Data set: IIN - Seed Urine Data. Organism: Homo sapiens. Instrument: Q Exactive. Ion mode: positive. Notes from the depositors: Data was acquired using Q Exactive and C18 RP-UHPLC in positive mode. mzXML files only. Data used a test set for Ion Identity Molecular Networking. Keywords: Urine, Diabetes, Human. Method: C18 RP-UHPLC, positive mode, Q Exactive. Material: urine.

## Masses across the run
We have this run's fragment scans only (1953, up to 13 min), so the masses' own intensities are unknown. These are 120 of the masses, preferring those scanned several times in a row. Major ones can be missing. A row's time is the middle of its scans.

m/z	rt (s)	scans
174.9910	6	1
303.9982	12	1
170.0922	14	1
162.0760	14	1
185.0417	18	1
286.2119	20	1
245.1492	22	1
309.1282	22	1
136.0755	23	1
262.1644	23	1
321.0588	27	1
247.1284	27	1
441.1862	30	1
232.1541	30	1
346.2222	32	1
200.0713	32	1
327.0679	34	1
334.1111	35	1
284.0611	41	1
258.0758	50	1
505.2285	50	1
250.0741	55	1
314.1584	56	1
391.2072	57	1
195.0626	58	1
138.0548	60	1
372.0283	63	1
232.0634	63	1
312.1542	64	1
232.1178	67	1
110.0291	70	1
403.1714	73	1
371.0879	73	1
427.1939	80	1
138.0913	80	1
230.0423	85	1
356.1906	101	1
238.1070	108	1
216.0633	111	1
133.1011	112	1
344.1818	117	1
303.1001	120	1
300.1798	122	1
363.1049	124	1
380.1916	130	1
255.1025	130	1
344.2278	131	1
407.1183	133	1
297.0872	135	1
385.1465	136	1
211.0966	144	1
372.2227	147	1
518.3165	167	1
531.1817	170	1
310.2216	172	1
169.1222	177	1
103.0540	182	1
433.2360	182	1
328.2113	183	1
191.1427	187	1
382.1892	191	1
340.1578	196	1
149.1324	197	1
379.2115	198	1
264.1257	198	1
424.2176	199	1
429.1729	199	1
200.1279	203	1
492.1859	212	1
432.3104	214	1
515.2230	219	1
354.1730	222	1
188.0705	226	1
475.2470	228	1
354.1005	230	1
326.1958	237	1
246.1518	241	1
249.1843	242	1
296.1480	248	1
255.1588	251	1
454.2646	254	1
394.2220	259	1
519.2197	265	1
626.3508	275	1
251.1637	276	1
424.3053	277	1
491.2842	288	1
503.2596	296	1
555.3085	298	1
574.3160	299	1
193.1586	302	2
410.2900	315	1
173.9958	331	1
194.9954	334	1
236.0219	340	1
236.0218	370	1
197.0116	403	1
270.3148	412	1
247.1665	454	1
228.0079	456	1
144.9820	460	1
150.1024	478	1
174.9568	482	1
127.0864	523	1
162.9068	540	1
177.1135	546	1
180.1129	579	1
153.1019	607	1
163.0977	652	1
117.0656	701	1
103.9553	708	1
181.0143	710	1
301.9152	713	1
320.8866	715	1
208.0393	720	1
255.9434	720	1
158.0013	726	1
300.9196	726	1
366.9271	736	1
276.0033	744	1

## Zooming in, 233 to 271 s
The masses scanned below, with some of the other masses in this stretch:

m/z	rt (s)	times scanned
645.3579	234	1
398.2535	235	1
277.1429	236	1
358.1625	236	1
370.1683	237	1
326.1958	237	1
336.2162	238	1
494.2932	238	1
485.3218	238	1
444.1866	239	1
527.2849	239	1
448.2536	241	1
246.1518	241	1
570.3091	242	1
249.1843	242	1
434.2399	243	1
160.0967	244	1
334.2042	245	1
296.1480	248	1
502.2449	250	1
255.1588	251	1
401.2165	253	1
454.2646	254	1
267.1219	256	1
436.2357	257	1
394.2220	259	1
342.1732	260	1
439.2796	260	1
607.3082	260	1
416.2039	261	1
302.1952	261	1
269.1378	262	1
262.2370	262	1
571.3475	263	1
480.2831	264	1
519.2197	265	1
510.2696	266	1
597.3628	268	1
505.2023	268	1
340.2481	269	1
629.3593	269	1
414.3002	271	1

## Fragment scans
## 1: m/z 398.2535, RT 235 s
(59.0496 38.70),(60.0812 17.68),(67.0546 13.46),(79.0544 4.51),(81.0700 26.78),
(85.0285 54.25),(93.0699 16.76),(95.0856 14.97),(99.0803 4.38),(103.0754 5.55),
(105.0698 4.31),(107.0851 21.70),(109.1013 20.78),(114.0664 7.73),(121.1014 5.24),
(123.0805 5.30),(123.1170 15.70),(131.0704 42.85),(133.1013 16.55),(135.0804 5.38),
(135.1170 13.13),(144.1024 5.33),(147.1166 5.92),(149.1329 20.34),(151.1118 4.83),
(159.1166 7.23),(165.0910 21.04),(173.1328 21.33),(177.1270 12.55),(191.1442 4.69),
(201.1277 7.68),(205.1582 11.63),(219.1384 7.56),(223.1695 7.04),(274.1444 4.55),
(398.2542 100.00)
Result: acylcarnitine; CAR 14:3;O2; C21H35NO6; [M+H]+. The places of the oxygens and of any double bond are not determined.
Peak assignments: 398.2542 precursor; 223.1695 C14H23O2+ (loss of C7H13NO4); 219.1384 C14H19O2+ (loss of C7H17NO4); 205.1582 C14H21O+ (loss of C7H15NO5); 201.1277 C14H17O+; 177.1270 C12H17O+; 173.1328 C13H17+; 165.0910 C10H13O2+; 159.1166 C12H15+; 151.1118 C10H15O+; 149.1329 C11H17+; 147.1166 C11H15+; 144.1024 C7H14NO2+; 135.1170 C10H15+; 135.0804 C9H11O+; 133.1013 C10H13+; 131.0704 C6H11O3+; 123.1170 C9H15+; 123.0805 C8H11O+; 121.1014 C9H13+; 109.1013 C8H13+; 107.0851 C8H11+; 105.0698 C8H9+; 103.0754 C5H11O2+; 99.0803 C6H11O+; 95.0856 C7H11+; 93.0699 C7H9+; 85.0285 C4H5O2+; 81.0700 C6H9+; 79.0544 C6H7+; 67.0546 C5H7+; 60.0812 C3H10N+; 59.0496 C3H7O+

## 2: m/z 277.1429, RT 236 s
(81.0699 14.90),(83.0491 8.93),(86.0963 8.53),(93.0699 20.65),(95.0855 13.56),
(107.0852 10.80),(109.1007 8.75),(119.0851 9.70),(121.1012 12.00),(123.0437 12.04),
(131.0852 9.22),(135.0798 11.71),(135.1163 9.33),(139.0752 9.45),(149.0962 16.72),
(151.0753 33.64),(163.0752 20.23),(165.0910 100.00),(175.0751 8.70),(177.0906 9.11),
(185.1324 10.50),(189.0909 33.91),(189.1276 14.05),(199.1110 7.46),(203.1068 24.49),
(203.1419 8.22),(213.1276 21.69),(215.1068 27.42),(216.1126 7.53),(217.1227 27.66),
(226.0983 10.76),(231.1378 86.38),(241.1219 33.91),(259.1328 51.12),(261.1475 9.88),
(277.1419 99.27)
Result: The ion is C16H21O4+. (p = 0.99).
Peak assignments: 277.1419 precursor; 259.1328 C16H19O3+ (loss of H2O); 241.1219 C16H17O2+ (loss of 2 H2O); 231.1378 C15H19O2+ (loss of CH2O2); 226.0983 C15H14O2+•; 217.1227 C14H17O2+ (loss of C2H4O2); 215.1068 C14H15O2+ (loss of C2H6O2); 213.1276 C15H17O+ (loss of CH2O2 + H2O); 203.1068 C13H15O2+ (loss of C3H6O2); 199.1110 C14H15O+ (loss of C2H6O3); 189.1276 C13H17O+ (loss of C3H4O3); 189.0909 C12H13O2+ (loss of C4H8O2); 185.1324 C14H17+ (loss of C2H4O4); 177.0906 C11H13O2+ (loss of C5H8O2); 175.0751 C11H11O2+ (loss of C5H10O2); 165.0910 C10H13O2+ (loss of C6H8O2); 163.0752 C10H11O2+ (loss of C6H10O2); 151.0753 C9H11O2+ (loss of C7H10O2); 149.0962 C10H13O+ (loss of C6H8O3); 139.0752 C8H11O2+ (loss of C8H10O2); 135.1163 C10H15+ (loss of C6H6O4); 135.0798 C9H11O+ (loss of C7H10O3); 131.0852 C10H11+ (loss of C6H10O4); 123.0437 C7H7O2+ (loss of C9H14O2); 121.1012 C9H13+ (loss of C7H8O4); 119.0851 C9H11+ (loss of C7H10O4); 109.1007 C8H13+ (loss of C8H8O4); 107.0852 C8H11+ (loss of C8H10O4); 95.0855 C7H11+ (loss of C9H10O4); 93.0699 C7H9+ (loss of C9H12O4); 83.0491 C5H7O+ (loss of C11H14O3); 81.0699 C6H9+ (loss of C10H12O4)

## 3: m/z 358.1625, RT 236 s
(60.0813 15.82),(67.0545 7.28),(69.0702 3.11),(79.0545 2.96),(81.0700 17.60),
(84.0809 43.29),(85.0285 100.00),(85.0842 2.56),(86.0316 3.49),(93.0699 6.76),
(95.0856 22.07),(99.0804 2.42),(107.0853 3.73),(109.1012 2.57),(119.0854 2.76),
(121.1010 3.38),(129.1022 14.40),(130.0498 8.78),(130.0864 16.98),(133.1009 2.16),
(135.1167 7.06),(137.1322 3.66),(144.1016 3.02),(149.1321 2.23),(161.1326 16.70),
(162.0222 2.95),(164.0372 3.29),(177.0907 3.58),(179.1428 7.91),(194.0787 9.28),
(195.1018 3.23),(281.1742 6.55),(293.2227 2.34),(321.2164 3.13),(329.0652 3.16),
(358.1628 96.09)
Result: Small ions: 161.1326 C12H17+, 135.1167 C10H15+, 130.0864 C6H12NO2+, 130.0498 C5H8NO3+, 129.1022 C6H13N2O+, 95.0856 C7H11+, 93.0699 C7H9+, 85.0285 C4H5O2+, 84.0809 C5H10N+, 81.0700 C6H9+, 67.0545 C5H7+, 60.0813 C3H10N+. Commonly read as 85.0285 (the acylcarnitine marker), 84.0809 (lysine or pipecolate immonium), though other structures fit. No confident formula. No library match.

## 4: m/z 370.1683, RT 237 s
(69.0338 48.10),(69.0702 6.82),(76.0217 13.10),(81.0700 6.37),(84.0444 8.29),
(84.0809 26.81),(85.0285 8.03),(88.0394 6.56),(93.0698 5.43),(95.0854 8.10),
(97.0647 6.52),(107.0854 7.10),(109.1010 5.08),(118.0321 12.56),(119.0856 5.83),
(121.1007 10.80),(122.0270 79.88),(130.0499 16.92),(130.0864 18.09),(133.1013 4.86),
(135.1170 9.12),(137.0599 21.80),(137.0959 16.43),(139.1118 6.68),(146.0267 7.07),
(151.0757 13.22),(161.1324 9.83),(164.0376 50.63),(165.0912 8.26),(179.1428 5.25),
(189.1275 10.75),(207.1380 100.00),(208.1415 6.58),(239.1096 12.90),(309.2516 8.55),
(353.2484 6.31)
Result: Ion formula probably C18H28NO5S+. (p = 0.81).
Peak assignments: 239.1096 C13H19O2S+ (loss of C5H9NO3); 207.1380 C13H19O2+ (loss of C5H9NO3S); 189.1275 C13H17O+ (loss of C5H11NO4S); 179.1428 C12H19O+ (loss of C6H9NO4S); 165.0912 C10H13O2+; 164.0376 C5H10NO3S+; 161.1324 C12H17+; 151.0757 C9H11O2+; 146.0267 C5H8NO2S+; 139.1118 C9H15O+; 137.0959 C9H13O+; 137.0599 C8H9O2+; 135.1170 C10H15+; 133.1013 C10H13+; 130.0864 C6H12NO2+; 130.0499 C5H8NO3+; 122.0270 C3H8NO2S+; 121.1007 C9H13+; 119.0856 C9H11+; 118.0321 C4H8NOS+; 109.1010 C8H13+; 107.0854 C8H11+; 97.0647 C6H9O+; 95.0854 C7H11+; 93.0698 C7H9+; 88.0394 C3H6NO2+; 85.0285 C4H5O2+; 84.0809 C5H10N+; 84.0444 C4H6NO+; 81.0700 C6H9+; 76.0217 C2H6NS+; 69.0702 C5H9+; 69.0338 C4H5O+

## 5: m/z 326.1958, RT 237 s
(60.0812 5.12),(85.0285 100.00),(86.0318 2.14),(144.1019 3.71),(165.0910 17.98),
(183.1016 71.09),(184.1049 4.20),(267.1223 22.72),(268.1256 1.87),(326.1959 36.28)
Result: acylcarnitine; CAR 10:3;O; C17H27NO5; [M+H]+. The places of the oxygens and of any double bond are not determined.
Peak assignments: 326.1959 precursor; 267.1223 C14H19O5+ (loss of C3H9N); 183.1016 C10H15O3+ (loss of C7H13NO2); 165.0910 C10H13O2+ (loss of C7H15NO3); 85.0285 C4H5O2+; 60.0812 C3H10N+

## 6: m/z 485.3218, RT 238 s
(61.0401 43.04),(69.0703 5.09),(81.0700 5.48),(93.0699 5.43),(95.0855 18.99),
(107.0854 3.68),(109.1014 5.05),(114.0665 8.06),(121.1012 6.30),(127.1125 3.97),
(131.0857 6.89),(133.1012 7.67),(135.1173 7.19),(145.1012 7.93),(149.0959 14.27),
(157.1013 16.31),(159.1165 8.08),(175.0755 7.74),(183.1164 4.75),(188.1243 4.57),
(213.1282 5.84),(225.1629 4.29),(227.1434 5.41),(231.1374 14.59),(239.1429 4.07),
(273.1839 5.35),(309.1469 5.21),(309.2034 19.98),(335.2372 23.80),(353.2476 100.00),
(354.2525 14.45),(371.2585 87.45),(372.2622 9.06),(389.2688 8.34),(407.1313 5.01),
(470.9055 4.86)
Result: Small ions: 159.1165 C12H15+, 157.1013 C12H13+, 149.0959 C10H13O+, 145.1012 C11H13+, 135.1173 C10H15+, 133.1012 C10H13+, 131.0857 C10H11+, 121.1012 C9H13+, 109.1014 C8H13+, 95.0855 C7H11+, 93.0699 C7H9+, 81.0700 C6H9+, 69.0703 C5H9+. Tentative formulas, best first: C25H45N2O7+ 0.37. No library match.

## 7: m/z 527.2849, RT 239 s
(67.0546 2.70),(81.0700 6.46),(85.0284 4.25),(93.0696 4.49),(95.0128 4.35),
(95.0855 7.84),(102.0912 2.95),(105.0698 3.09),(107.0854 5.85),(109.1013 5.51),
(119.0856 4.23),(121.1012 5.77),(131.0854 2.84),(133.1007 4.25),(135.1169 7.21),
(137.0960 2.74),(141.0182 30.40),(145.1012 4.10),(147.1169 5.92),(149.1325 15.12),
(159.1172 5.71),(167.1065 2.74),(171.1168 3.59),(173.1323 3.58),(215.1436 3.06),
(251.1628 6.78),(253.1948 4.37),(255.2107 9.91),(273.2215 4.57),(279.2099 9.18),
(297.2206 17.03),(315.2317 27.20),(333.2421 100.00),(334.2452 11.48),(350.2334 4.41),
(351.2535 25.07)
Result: Ion C27H43O10+, likely [M+H]+ of C27H42O10; structure open. (p = 0.95).
Ranked candidates for C27H42O10 [M+H]+: 0.08 CC12CC(=O)C3C(CCC4CC(OC5OC(C(=O)O)C(O)C(O)C5O)CCC43C)C1CCC2C(O)CO; 0.04 CC12CCC(O)CC1CCC1C2CCC2(C)C1CCC2(O)C(=O)COC1OC(C(=O)O)C(O)C(O)C1O; 0.88 other
Peak assignments: 351.2535 C21H35O4+ (loss of C6H8O6); 333.2421 C21H33O3+ (loss of C6H10O7); 315.2317 C21H31O2+; 297.2206 C21H29O+; 279.2099 C21H27+; 273.2215 C19H29O+; 255.2107 C19H27+; 253.1948 C19H25+; 159.1172 C12H15+; 149.1325 C11H17+; 147.1169 C11H15+; 145.1012 C11H13+; 141.0182 C6H5O4+; 135.1169 C10H15+; 133.1007 C10H13+; 121.1012 C9H13+; 119.0856 C9H11+; 109.1013 C8H13+; 107.0854 C8H11+; 95.0855 C7H11+; 95.0128 C5H3O2+; 93.0696 C7H9+; 85.0284 C4H5O2+; 81.0700 C6H9+

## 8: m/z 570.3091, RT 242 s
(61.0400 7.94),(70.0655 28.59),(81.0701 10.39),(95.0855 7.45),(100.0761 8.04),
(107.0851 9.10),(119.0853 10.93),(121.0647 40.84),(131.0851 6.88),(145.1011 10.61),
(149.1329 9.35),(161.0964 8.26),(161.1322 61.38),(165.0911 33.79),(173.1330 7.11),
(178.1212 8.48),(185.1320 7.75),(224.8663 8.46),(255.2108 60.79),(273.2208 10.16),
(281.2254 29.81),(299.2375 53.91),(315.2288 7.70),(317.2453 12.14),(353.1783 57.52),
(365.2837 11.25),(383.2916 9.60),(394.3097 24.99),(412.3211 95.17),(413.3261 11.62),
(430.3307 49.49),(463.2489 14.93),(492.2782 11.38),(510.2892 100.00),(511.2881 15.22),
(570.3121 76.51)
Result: Ion C29H48NO8S+, likely [M+H]+ of C29H47NO8S; structure open. (p = 0.89). Class: Steroids and steroid derivatives.
Peak assignments: 570.3121 precursor; 510.2892 C27H44NO6S+ (loss of C2H4O2); 492.2782 C27H42NO5S+ (loss of C2H6O3); 430.3307 C27H44NO3+ (loss of C2H4O5S); 412.3211 C27H42NO2+ (loss of C2H6O6S); 394.3097 C27H40NO+; 365.2837 C26H37O+; 353.1783 C19H29O4S+; 299.2375 C21H31O+; 281.2254 C21H29+; 273.2208 C19H29O+; 255.2108 C19H27+; 185.1320 C14H17+; 173.1330 C13H17+; 165.0911 C10H13O2+; 161.1322 C12H17+; 161.0964 C11H13O+; 149.1329 C11H17+; 145.1011 C11H13+; 131.0851 C10H11+; 121.0647 C8H9O+; 119.0853 C9H11+; 107.0851 C8H11+; 100.0761 C5H10NO+; 95.0855 C7H11+; 81.0701 C6H9+; 70.0655 C4H8N+

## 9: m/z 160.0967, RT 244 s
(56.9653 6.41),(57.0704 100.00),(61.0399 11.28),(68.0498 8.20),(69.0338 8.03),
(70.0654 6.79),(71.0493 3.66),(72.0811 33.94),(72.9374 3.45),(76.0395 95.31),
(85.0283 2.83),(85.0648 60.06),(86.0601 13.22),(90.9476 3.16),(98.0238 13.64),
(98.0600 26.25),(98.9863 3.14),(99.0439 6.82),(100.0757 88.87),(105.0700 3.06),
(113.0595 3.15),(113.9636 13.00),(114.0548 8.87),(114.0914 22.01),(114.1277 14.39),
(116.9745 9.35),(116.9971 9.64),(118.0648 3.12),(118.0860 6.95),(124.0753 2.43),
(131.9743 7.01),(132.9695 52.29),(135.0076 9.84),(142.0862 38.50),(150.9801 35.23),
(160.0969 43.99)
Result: Ion C7H14NO3+, likely [M+H]+ of C7H13NO3; structure open. (p = 0.95).
Ranked candidates for C7H13NO3 [M+H]+: 0.16 Gly-C5:0, CCCCC(=O)NCC(=O)O; 0.05 Isovalerylglycine, CC(C)CC(=O)NCC(=O)O; 0.03 2-methylbutyrylglycine, CCC(C)C(=O)NCC(=O)O; 0.76 other
Peak assignments: 160.0969 precursor; 142.0862 C7H12NO2+ (loss of H2O); 118.0860 C5H12NO2+ (loss of C2H2O); 114.0914 C6H12NO+ (loss of CH2O2); 114.0548 C5H8NO2+ (loss of C2H6O); 100.0757 C5H10NO+ (loss of C2H4O2); 99.0439 C5H7O2+ (loss of C2H7NO); 98.0600 C5H8NO+ (loss of C2H6O2); 98.0238 C4H4NO2+; 86.0601 C4H8NO+ (loss of C3H6O2); 85.0648 C5H9O+ (loss of C2H5NO2); 76.0395 C2H6NO2+ (loss of C5H8O); 72.0811 C4H10N+ (loss of C3H4O3); 70.0654 C4H8N+ (loss of C3H6O3); 69.0338 C4H5O+ (loss of C3H9NO2); 68.0498 C4H6N+ (loss of C3H8O3); 57.0704 C4H9+ (loss of C3H5NO3)

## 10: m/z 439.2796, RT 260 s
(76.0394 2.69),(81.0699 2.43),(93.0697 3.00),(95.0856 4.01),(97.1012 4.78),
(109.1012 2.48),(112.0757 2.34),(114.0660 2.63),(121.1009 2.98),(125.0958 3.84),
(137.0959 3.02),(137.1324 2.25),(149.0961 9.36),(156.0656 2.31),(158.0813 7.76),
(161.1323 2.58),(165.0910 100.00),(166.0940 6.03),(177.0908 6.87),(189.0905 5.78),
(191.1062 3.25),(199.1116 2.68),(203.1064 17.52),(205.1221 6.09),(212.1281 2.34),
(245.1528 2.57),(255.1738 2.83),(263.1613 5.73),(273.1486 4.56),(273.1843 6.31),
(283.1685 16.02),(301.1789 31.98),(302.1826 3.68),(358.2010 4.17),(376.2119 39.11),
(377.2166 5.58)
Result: Small ions: 158.0813 C7H12NO3+, 149.0961 C10H13O+. No confident formula. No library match.

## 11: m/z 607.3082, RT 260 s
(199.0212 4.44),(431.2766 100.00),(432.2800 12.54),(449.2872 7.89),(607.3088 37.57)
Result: Ion C30H48NaO11+, likely [M+Na]+ of C30H48O11; structure open. (p = 0.98). Class: Steroids and steroid derivatives.
Ranked candidates for C30H48O11 [M+Na]+: 0.07 choloyl-24-O-(beta-glucuronate), CC(CCC(=O)OC1OC(C(=O)O)C(O)C(O)C1O)C1CCC2C3C(O)CC4CC(O)CCC4(C)C3CC(O)C12C; 0.04 Cholic acid glucuronide, CC(CCC(=O)O)C1CCC2C3C(O)CC4CC(OC5OC(C(=O)O)C(O)C(O)C5O)CCC4(C)C3CC(O)C12C; 0.89 other
Peak assignments: 607.3088 precursor; 449.2872 C24H42NaO6+ (loss of C6H6O5); 431.2766 C24H40NaO5+ (loss of C6H8O6); 199.0212 C6H8NaO6+

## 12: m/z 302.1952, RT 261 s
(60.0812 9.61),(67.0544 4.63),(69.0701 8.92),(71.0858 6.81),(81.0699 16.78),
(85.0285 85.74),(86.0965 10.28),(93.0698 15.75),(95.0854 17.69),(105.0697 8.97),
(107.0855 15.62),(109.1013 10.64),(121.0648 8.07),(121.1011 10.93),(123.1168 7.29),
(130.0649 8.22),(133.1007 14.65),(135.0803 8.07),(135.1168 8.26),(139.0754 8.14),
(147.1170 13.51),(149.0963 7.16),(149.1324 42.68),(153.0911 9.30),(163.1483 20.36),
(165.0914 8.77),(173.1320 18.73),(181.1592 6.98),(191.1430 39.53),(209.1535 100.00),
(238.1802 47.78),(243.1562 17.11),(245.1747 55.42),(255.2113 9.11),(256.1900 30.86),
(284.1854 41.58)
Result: Level 3: CAR 8:1;O | C15H27NO5 | [M+H]+. Only the carbons, unsaturation and extra oxygens of the chain are known.
Peak assignments: 284.1854 C15H26NO4+ (loss of H2O); 256.1900 C14H26NO3+ (loss of CH2O2); 245.1747 C13H25O4+ (loss of C2H3NO); 238.1802 C14H24NO2+ (loss of CH2O2 + H2O); 209.1535 C13H21O2+ (loss of C2H7NO3); 191.1430 C13H19O+; 181.1592 C12H21O+ (loss of C3H7NO4); 173.1320 C13H17+; 165.0914 C10H13O2+; 163.1483 C12H19+ (loss of C3H9NO5); 153.0911 C9H13O2+ (loss of C6H15NO3); 149.1324 C11H17+ (loss of C4H11NO5); 149.0963 C10H13O+; 147.1170 C11H15+; 139.0754 C8H11O2+ (loss of C7H17NO3); 135.1168 C10H15+ (loss of C5H13NO5); 135.0803 C9H11O+; 133.1007 C10H13+; 130.0649 C9H8N+; 123.1168 C9H15+ (loss of C6H13NO5); 121.1011 C9H13+ (loss of C6H15NO5); 121.0648 C8H9O+; 109.1013 C8H13+ (loss of C7H15NO5); 107.0855 C8H11+ (loss of C7H17NO5); 105.0697 C8H9+; 95.0854 C7H11+; 93.0698 C7H9+; 86.0965 C5H12N+; 85.0285 C4H5O2+; 81.0699 C6H9+; 71.0858 C5H11+; 69.0701 C5H9+; 67.0544 C5H7+; 60.0812 C3H10N+

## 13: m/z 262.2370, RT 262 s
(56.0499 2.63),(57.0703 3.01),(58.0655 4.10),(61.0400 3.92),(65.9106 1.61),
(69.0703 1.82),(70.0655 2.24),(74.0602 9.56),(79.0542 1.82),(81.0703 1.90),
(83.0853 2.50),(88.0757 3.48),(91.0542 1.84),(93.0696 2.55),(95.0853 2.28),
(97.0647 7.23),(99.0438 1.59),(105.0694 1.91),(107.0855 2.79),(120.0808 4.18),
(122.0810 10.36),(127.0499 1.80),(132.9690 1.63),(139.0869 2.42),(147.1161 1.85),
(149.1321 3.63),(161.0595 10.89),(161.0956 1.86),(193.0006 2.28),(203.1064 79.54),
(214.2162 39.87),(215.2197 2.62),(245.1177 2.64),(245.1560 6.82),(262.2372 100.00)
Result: Small ions: 122.0810 C4H12NO3+, 74.0602 C3H8NO+, 58.0655 C3H8N+. No confident formula. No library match.

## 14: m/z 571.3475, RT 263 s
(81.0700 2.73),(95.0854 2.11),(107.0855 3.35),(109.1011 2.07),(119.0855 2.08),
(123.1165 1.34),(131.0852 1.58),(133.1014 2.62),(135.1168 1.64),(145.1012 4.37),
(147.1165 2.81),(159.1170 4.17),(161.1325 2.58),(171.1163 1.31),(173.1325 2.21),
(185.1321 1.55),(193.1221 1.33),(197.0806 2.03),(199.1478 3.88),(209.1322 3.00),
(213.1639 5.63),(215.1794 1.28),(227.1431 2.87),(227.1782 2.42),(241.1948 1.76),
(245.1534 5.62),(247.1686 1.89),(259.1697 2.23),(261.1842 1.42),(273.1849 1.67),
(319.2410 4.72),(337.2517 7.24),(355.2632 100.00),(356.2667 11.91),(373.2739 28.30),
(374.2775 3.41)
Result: Ion C30H51O10+, likely [M+H]+ of C30H50O10; structure open. Much of the strong signal is not assigned to this ion.

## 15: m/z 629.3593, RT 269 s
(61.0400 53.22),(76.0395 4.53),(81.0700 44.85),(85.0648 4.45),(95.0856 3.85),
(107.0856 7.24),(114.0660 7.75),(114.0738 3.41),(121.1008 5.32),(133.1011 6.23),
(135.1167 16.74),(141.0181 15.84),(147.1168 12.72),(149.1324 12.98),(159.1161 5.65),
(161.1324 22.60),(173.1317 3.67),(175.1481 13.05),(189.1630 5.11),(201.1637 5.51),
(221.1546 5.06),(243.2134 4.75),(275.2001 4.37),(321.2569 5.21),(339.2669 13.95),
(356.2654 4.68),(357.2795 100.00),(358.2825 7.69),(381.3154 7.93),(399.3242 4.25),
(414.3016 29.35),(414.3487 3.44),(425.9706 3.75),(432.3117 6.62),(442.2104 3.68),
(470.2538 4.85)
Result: Small ions: 161.1324 C12H17+, 159.1161 C12H15+, 149.1324 C11H17+, 147.1168 C11H15+, 135.1167 C10H15+, 133.1011 C10H13+, 121.1008 C9H13+, 114.0660 C4H8N3O+, 107.0856 C8H11+, 81.0700 C6H9+. No confident formula. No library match.

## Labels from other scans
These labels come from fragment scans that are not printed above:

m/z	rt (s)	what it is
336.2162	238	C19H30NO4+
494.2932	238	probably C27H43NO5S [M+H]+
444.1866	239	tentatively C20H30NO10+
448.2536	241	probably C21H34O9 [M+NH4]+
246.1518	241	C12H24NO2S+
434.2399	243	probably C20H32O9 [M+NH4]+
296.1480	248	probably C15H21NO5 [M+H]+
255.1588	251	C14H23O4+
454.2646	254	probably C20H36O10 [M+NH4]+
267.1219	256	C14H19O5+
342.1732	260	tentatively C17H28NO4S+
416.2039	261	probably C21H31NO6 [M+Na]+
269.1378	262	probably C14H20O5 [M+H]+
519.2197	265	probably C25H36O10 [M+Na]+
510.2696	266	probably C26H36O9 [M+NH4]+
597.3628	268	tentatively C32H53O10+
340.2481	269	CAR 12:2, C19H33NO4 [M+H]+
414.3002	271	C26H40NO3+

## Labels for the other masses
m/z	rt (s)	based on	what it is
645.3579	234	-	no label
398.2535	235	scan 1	CAR 14:3;O2, C21H35NO6 [M+H]+
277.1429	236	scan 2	C16H21O4+
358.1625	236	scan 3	no label
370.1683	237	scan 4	tentatively C18H28NO5S+
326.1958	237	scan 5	CAR 10:3;O, C17H27NO5 [M+H]+
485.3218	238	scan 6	no label
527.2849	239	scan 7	probably C27H42O10 [M+H]+
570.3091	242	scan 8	probably C29H47NO8S [M+H]+
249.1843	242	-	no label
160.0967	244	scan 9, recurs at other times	probably C7H13NO3 [M+H]+ (perhaps background, or a peak's tail)
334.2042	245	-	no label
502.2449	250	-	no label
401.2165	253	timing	probably [M+H-2H2O]+ of the molecule that gives 454.2646 (C20H36O10)
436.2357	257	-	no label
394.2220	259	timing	probably [M+H]+ of the molecule that gives 416.2039 (C21H31NO6)
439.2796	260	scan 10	no label
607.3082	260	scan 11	probably C30H48O11 [M+Na]+
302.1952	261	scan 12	CAR 8:1;O, C15H27NO5 [M+H]+
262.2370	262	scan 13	no label
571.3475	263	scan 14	probably C30H50O10 [M+H]+ (the spectrum may be mixed)
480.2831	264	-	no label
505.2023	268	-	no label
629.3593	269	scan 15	no label

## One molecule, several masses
- At 254 s, 2 masses probably come from one molecule, C20H36O10: 454.2646 [M+NH4]+ and 401.2165 [M+H-2H2O]+.
- At 261 s, 2 masses probably come from one molecule, C21H31NO6: 416.2039 [M+Na]+ and 394.2220 [M+H]+.